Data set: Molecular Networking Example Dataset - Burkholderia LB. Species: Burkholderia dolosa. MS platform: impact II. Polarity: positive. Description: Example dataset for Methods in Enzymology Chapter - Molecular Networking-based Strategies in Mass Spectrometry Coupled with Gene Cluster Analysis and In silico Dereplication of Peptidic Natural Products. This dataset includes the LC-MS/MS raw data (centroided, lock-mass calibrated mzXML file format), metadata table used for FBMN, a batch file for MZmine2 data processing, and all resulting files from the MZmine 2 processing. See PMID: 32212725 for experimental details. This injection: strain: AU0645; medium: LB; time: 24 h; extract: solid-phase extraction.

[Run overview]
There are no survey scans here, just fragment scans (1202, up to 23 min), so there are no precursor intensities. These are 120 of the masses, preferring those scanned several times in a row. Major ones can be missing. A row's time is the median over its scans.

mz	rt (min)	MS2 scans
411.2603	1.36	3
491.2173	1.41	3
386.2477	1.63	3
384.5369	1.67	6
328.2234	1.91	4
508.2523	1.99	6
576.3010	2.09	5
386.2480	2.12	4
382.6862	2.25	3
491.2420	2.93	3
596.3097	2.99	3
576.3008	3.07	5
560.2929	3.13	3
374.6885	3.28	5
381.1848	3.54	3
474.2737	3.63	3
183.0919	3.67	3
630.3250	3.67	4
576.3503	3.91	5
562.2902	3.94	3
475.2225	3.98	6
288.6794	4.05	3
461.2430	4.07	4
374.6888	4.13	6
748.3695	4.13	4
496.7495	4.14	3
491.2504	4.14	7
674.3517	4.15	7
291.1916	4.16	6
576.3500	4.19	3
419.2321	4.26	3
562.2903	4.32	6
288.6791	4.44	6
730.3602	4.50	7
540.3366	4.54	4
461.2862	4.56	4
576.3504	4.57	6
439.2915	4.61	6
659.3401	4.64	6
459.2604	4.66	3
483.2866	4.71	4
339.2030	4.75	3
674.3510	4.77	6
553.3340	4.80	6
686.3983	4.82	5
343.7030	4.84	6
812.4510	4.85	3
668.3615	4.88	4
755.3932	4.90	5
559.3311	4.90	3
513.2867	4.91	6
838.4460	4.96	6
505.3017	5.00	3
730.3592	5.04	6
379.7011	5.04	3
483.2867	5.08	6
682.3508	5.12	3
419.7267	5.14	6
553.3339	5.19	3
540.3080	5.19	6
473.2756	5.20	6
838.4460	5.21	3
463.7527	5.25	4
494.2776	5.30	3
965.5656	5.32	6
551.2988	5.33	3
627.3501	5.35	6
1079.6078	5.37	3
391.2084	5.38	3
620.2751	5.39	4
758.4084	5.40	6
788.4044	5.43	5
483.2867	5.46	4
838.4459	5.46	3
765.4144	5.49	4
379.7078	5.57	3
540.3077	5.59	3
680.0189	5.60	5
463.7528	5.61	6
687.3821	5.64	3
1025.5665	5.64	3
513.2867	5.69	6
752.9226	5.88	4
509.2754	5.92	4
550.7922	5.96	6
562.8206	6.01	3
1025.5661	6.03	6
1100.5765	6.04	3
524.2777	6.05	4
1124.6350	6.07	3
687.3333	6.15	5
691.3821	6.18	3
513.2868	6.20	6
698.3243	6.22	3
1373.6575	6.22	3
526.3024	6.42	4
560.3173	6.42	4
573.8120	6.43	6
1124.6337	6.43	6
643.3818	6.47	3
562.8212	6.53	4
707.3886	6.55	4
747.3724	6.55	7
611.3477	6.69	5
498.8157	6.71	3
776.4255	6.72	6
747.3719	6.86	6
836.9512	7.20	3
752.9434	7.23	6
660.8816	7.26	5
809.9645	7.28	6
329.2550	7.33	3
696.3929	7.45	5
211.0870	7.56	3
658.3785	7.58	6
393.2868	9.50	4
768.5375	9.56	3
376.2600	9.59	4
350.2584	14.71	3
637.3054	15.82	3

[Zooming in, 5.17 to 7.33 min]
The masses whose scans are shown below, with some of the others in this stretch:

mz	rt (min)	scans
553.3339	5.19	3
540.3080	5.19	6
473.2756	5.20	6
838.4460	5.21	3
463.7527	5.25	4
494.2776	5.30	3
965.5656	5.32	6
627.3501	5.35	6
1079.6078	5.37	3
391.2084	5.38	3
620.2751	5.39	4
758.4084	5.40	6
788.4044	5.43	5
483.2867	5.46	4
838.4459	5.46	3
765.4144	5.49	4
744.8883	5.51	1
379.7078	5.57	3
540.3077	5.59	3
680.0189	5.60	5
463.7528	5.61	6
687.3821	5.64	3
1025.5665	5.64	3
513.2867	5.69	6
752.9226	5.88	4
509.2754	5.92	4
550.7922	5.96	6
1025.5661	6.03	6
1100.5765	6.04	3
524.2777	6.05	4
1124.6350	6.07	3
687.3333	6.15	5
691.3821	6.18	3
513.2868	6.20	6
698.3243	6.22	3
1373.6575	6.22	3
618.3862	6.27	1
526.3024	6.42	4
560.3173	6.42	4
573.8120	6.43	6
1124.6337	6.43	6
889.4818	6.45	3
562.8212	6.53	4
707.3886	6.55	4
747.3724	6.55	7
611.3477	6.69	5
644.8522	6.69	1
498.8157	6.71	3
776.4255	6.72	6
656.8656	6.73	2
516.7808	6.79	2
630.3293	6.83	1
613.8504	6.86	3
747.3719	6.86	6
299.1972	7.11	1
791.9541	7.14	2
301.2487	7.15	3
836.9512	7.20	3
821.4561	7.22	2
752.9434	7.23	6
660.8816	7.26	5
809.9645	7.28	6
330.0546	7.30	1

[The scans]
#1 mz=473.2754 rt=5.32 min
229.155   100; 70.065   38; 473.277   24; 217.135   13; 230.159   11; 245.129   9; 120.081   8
Ion formula C25H37N4O5+; adduct and structure open.
Peak formulas, by exact mass:
473.277 C25H37N4O5+ (precursor)
245.129 C14H17N2O2+
229.155 C11H21N2O3+
217.135 C13H17N2O+
120.081 C8H10N+
70.065 C4H8N+

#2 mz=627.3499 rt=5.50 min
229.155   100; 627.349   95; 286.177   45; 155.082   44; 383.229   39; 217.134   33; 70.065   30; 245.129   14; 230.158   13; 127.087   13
[M+H]+ of C32H46N6O7; probably Isoleucine, L-prolyl-phenylalanyl-prolylglycyl-prolyl-, CCC(C)C(NC(=O)C1CCCN1C(=O)CNC(=O)C1CCCN1C(=O)C(Cc1ccccc1)NC(=O)C1CCCN1)C(=O)O or a near isomer. Likely class: Polypeptides.
Peak formulas, by exact mass:
627.349 C32H47N6O7+ (precursor)
286.177 C13H24N3O4+
245.129 C14H17N2O2+
229.155 C11H21N2O3+
217.134 C13H17N2O+
155.082 C7H11N2O2+
127.087 C6H11N2O+
70.065 C4H8N+

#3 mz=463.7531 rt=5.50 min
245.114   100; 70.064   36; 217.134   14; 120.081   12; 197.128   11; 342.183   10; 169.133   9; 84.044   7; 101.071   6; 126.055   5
Low-mass fragments fit 120.081 C8H10N+, 101.071 C4H9N2O+, 70.064 C4H8N+. Formula: undetermined. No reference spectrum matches.

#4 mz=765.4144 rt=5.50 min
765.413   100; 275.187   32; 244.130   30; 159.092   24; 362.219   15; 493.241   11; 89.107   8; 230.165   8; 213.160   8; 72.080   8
Ion formula probably C35H57N8O11+.
Peak formulas, by exact mass:
765.413 C35H57N8O11+ (precursor)
230.165 C14H20N3+
213.160 C11H21N2O2+
159.092 C10H11N2+
89.107 C4H13N2+
72.080 C4H10N+

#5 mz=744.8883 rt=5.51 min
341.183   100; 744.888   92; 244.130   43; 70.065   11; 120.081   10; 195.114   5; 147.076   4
Low-mass fragments fit 120.081 C8H10N+, 70.065 C4H8N+. Formula: undetermined. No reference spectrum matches.

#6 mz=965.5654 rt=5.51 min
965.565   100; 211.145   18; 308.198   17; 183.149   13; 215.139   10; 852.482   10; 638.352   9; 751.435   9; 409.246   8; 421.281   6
[M+H]+ of C45H76N10O13; a weak lead is CCC(C)C(N)C(=O)N1CCCC1C(=O)N1CCCC1C(=O)NC(CC(C)C)C(=O)NC(C(=O)NC(CCC(N)=O)C(=O)NC(C(=O)N1CCCC1C(=O)NC(C(=O)O)C(C)C)C(C)O)C(C)O or something close to it.
Peak formulas, by exact mass:
965.565 C45H77N10O13+ (precursor)
215.139 C10H19N2O3+
211.145 C11H19N2O2+
183.149 C10H19N2O+

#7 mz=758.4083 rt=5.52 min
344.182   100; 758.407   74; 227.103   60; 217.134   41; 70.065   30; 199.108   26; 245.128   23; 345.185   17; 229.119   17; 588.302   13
Ion formula probably C37H56N7O10+. A better scan would help confirm this.
Peak formulas, by exact mass:
758.407 C37H56N7O10+ (precursor)
245.128 C14H17N2O2+
217.134 C13H17N2O+
199.108 C9H15N2O3+
70.065 C4H8N+

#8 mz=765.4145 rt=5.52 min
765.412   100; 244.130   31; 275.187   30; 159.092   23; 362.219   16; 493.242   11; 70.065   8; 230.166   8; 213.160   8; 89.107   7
Ion formula probably C35H57N8O11+.
Peak formulas, by exact mass:
765.412 C35H57N8O11+ (precursor)
230.166 C14H20N3+
213.160 C11H21N2O2+
159.092 C10H11N2+
89.107 C4H13N2+
70.065 C4H8N+

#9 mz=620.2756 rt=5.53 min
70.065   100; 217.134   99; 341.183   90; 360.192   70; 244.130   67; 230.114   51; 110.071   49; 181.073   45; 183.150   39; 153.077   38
C29H42N5O8S+; most likely C29H41N5O8S as [M+H]+. No structure assigned. Likely class: Polypeptides. A better scan would help confirm this.
Peak formulas, by exact mass:
244.130 C10H18N3O4+
230.114 C9H16N3O4+
217.134 C13H17N2O+
183.150 C10H19N2O+
181.073 C7H9N4O2+
110.071 C5H8N3+
70.065 C4H8N+
Ranked candidates for C29H41N5O8S [M+H]+:
CSCCC(NC(=O)C(N)CCC(=O)O)C(=O)N1CCCC1C(=O)NC(Cc1ccccc1)C(=O)N1CCCC1C(=O)O (in silico), p=18%
not listed, p=82%

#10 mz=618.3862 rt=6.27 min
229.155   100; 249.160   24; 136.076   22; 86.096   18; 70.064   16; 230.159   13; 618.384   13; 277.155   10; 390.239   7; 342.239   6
C32H52N5O7+; most likely C32H51N5O7 as [M+H]+. No structure assigned.
Peak formulas, by exact mass:
618.384 C32H52N5O7+ (precursor)
390.239 C21H32N3O4+
277.155 C15H21N2O3+
249.160 C14H21N2O2+
229.155 C11H21N2O3+
136.076 C8H10NO+
86.096 C5H12N+
70.064 C4H8N+

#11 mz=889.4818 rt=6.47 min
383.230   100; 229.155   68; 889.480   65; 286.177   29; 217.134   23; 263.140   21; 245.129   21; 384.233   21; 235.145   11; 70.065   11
[M+H]+ of C46H64N8O10; a weak lead is CCC(C)C(NC(=O)C1CCCN1C(=O)CNC(=O)C1CCCN1C(=O)C(Cc1ccccc1)NC(=O)C1CCCN1C(=O)C(Cc1ccc(O)cc1)NC(=O)C(N)C(C)C)C(=O)O or something close to it. Likely class: Carboxylic acids and derivatives.
Peak formulas, by exact mass:
889.480 C46H65N8O10+ (precursor)
263.140 C14H19N2O3+
235.145 C13H19N2O2+
229.155 C11H21N2O3+
217.134 C13H17N2O+
70.065 C4H8N+
Ranked candidates for C46H64N8O10 [M+H]+:
CCC(C)C(NC(=O)C1CCCN1C(=O)CNC(=O)C1CCCN1C(=O)C(Cc1ccccc1)NC(=O)C1CCCN1C(=O)C(Cc1ccc(O)cc1)NC(=O)C(N)C(C)C)C(=O)O, p=38%
not listed, p=62%

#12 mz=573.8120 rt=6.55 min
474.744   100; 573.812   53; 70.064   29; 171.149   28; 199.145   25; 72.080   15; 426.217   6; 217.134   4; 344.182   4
Low-mass fragments fit 72.080 C4H10N+, 70.064 C4H8N+. Formula: undetermined. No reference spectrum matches.

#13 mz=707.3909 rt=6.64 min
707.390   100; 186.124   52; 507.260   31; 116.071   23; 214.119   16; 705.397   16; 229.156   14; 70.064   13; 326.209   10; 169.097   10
Low-mass fragments fit 116.071 C5H10NO2+, 70.064 C4H8N+. Formula: undetermined. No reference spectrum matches.

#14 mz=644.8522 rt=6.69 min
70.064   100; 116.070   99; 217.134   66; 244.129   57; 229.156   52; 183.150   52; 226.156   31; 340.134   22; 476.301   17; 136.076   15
Low-mass fragments fit 116.070 C5H10NO2+, 70.064 C4H8N+. Formula: undetermined. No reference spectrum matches.

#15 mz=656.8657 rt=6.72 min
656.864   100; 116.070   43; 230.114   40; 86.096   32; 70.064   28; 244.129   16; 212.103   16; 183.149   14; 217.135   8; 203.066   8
Low-mass fragments fit 116.070 C5H10NO2+, 86.096 C5H12N+, 70.064 C4H8N+. Formula: undetermined. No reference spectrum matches.

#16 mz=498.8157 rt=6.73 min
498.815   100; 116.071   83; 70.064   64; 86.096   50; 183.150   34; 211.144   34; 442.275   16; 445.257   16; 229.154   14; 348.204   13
Low-mass fragments fit 116.071 C5H10NO2+, 86.096 C5H12N+, 70.064 C4H8N+. Formula: undetermined. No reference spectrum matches.

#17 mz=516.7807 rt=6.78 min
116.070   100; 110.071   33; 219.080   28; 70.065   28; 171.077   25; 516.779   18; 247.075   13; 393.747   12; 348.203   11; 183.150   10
Low-mass fragments fit 116.070 C5H10NO2+, 70.065 C4H8N+. Formula: undetermined. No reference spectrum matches.

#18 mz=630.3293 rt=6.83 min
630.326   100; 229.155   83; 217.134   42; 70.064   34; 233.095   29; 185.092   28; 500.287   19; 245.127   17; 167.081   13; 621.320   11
Low-mass fragments fit 70.064 C4H8N+. Formula: undetermined. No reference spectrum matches.

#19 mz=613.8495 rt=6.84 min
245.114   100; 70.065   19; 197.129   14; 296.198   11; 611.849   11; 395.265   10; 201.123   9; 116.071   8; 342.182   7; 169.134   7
Low-mass fragments fit 116.071 C5H10NO2+, 70.065 C4H8N+. Formula: undetermined. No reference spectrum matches.

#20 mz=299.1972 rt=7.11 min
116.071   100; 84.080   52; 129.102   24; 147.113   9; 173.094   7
[M+H]+ of C15H26N2O4; probably 1-[2-(octanoylamino)acetyl]pyrrolidine-2-carboxylic acid, CCCCCCCC(=O)NCC(=O)N1CCCC1C(=O)O or a near isomer. Likely class: Carboxylic acids and derivatives.
Peak formulas, by exact mass:
147.113 C6H15N2O2+
129.102 C6H13N2O+
116.071 C5H10NO2+
84.080 C5H10N+

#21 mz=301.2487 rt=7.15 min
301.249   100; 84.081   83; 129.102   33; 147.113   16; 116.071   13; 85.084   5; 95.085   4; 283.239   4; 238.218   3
[M+H]+ of C16H32N2O3; a weak lead is Lys-C10:0, CCCCCCCCCC(=O)NC(CCCCN)C(=O)O or something close to it.
Peak formulas, by exact mass:
301.249 C16H33N2O3+ (precursor)
283.239 C16H31N2O2+
147.113 C6H15N2O2+
129.102 C6H13N2O+
116.071 C5H10NO2+
95.085 C7H11+
84.081 C5H10N+
Ranked candidates for C16H32N2O3 [M+H]+:
Lys-C10:0, CCCCCCCCCC(=O)NC(CCCCN)C(=O)O, p=48%
not listed, p=52%

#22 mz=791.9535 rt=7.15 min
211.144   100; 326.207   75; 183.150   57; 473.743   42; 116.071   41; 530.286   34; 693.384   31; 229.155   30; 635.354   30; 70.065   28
Low-mass fragments fit 116.071 C5H10NO2+, 70.065 C4H8N+. Formula: undetermined. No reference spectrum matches.

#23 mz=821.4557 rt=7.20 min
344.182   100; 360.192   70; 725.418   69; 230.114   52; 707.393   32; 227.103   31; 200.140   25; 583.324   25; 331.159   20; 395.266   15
Formula: undetermined. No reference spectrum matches.

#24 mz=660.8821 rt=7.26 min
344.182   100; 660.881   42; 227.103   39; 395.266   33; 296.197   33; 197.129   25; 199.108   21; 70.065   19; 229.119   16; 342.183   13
Low-mass fragments fit 70.065 C4H8N+. Formula: undetermined. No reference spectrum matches.

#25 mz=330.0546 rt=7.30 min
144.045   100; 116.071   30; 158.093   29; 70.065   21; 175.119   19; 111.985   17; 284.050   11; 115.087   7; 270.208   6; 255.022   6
Tentatively Indolokine A3, O=C(O)CNC(=O)c1csc(C(=O)c2c[nH]c3ccccc23)n1 (C15H11N3O4S, [M+H]+).
Peak formulas, by exact mass:
284.050 C14H10N3O2S+
255.022 C13H7N2O2S+
144.045 C9H6NO+
111.985 C4H2NOS+
Ranked candidates for C15H11N3O4S [M+H]+:
Indolokine A3, O=C(O)CNC(=O)c1csc(C(=O)c2c[nH]c3ccccc23)n1, p=67%
not listed, p=33%

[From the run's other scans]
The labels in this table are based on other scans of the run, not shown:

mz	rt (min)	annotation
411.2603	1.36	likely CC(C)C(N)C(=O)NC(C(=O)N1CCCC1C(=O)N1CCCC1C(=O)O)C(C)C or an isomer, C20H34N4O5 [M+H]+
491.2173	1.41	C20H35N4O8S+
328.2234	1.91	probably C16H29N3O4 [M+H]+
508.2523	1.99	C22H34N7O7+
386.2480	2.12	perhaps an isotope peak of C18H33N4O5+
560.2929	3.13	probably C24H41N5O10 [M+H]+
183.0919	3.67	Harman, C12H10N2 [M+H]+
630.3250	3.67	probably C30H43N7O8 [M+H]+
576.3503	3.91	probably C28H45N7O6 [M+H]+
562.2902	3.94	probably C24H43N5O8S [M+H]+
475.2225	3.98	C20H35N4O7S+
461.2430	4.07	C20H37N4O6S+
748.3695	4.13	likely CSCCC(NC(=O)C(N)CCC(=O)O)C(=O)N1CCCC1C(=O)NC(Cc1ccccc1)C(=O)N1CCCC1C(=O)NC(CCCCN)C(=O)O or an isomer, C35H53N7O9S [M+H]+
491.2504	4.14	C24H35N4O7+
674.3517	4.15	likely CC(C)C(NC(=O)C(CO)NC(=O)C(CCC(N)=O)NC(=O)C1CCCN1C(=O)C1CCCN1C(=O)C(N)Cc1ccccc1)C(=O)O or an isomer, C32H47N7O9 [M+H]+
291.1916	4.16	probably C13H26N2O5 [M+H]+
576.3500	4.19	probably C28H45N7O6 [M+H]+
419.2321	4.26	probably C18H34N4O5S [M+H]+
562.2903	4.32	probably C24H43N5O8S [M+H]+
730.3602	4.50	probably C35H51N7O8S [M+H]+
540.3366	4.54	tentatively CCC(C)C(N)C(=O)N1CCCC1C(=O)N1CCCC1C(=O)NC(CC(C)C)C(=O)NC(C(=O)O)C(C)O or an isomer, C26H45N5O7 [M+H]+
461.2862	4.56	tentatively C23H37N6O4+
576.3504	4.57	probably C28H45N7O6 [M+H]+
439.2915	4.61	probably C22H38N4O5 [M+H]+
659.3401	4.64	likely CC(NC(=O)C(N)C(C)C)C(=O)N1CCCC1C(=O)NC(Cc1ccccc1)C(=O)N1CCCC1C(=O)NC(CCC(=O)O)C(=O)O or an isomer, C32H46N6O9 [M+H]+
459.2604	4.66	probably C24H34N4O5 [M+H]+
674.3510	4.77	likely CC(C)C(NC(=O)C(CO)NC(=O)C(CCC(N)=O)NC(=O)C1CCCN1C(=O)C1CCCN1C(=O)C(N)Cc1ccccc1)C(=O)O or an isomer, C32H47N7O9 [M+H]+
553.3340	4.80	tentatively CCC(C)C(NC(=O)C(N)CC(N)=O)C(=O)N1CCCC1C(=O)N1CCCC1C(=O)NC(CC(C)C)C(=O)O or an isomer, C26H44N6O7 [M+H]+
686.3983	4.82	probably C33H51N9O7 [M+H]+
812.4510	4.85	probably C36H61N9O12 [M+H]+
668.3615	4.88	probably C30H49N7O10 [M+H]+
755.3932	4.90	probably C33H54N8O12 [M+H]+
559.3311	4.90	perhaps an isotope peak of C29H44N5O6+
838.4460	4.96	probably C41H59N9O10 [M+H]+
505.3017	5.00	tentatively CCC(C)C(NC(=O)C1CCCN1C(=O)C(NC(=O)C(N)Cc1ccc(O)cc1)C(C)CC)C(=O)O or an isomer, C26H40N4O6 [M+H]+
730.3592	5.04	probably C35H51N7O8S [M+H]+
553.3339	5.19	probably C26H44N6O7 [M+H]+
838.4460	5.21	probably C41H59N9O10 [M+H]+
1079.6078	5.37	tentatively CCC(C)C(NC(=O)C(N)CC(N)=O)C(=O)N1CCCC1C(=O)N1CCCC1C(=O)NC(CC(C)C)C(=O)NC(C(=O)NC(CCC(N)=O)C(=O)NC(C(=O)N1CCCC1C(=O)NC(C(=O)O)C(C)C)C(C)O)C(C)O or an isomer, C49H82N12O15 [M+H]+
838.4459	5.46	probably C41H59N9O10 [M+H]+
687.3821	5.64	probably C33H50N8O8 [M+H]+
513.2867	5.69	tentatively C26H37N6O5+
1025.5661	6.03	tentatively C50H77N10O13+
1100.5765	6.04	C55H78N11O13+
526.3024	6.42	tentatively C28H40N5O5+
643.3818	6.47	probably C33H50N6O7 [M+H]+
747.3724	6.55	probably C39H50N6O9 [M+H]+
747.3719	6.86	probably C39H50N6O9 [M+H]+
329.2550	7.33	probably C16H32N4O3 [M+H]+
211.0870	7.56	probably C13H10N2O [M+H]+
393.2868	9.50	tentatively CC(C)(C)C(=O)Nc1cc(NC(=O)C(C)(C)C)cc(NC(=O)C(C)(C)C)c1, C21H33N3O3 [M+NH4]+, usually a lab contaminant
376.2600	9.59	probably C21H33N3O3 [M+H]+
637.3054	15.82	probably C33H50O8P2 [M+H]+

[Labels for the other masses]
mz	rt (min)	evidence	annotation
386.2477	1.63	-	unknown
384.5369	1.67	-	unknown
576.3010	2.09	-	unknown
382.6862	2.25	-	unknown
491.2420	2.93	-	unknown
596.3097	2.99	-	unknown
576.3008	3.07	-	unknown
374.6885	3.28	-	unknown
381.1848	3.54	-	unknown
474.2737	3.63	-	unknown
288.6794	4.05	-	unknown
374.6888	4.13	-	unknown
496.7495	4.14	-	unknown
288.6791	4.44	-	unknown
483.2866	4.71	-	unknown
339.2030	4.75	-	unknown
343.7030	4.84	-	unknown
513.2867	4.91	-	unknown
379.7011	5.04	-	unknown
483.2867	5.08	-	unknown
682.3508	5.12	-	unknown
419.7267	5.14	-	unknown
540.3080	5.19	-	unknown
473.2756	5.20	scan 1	C25H37N4O5+
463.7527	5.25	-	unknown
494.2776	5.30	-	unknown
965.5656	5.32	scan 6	tentatively CCC(C)C(N)C(=O)N1CCCC1C(=O)N1CCCC1C(=O)NC(CC(C)C)C(=O)NC(C(=O)NC(CCC(N)=O)C(=O)NC(C(=O)N1CCCC1C(=O)NC(C(=O)O)C(C)C)C(C)O)C(C)O or an isomer, C45H76N10O13 [M+H]+
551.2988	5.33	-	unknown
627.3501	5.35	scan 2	likely Isoleucine, L-prolyl-phenylalanyl-prolylglycyl-prolyl- or an isomer, C32H46N6O7 [M+H]+
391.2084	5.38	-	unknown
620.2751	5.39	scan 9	probably C29H41N5O8S [M+H]+
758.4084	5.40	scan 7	tentatively C37H56N7O10+
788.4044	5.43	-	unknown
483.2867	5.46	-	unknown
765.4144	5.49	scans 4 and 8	tentatively C35H57N8O11+
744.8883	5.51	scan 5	unknown
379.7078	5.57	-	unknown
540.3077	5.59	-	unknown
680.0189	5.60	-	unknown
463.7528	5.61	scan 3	unknown
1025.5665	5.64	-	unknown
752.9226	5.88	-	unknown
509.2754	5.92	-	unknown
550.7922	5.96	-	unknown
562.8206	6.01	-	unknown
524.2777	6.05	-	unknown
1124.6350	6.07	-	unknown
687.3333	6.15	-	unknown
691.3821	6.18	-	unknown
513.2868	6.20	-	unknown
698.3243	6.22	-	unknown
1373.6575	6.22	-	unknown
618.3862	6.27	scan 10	probably C32H51N5O7 [M+H]+
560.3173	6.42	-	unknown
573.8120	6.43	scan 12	unknown
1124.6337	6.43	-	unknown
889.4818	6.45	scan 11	tentatively CCC(C)C(NC(=O)C1CCCN1C(=O)CNC(=O)C1CCCN1C(=O)C(Cc1ccccc1)NC(=O)C1CCCN1C(=O)C(Cc1ccc(O)cc1)NC(=O)C(N)C(C)C)C(=O)O or an isomer, C46H64N8O10 [M+H]+
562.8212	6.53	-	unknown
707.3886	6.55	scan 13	unknown
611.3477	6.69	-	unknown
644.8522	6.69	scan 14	unknown
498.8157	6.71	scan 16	unknown
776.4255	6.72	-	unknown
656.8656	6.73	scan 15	unknown
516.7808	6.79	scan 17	unknown
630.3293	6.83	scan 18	unknown
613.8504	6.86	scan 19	unknown
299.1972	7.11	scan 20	likely 1-[2-(octanoylamino)acetyl]pyrrolidine-2-carboxylic acid or an isomer, C15H26N2O4 [M+H]+
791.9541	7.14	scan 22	unknown
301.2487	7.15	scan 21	tentatively Lys-C10:0 or an isomer, C16H32N2O3 [M+H]+
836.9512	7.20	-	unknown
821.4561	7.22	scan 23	unknown
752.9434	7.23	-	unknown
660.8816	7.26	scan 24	unknown
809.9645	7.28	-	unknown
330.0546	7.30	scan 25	tentatively Indolokine A3, C15H11N3O4S [M+H]+
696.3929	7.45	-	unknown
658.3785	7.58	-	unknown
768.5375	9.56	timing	probably [2M+NH4]+ of the molecule that gives 393.2868 (C21H33N3O3), usually a lab contaminant
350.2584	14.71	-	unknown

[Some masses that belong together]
- At 9.50 min, 2 masses probably come from one molecule, tentatively CC(C)(C)C(=O)Nc1cc(NC(=O)C(C)(C)C)cc(NC(=O)C(C)(C)C)c1 (C21H33N3O3), usually a lab contaminant: 393.2868 [M+NH4]+ and 768.5375 [2M+NH4]+.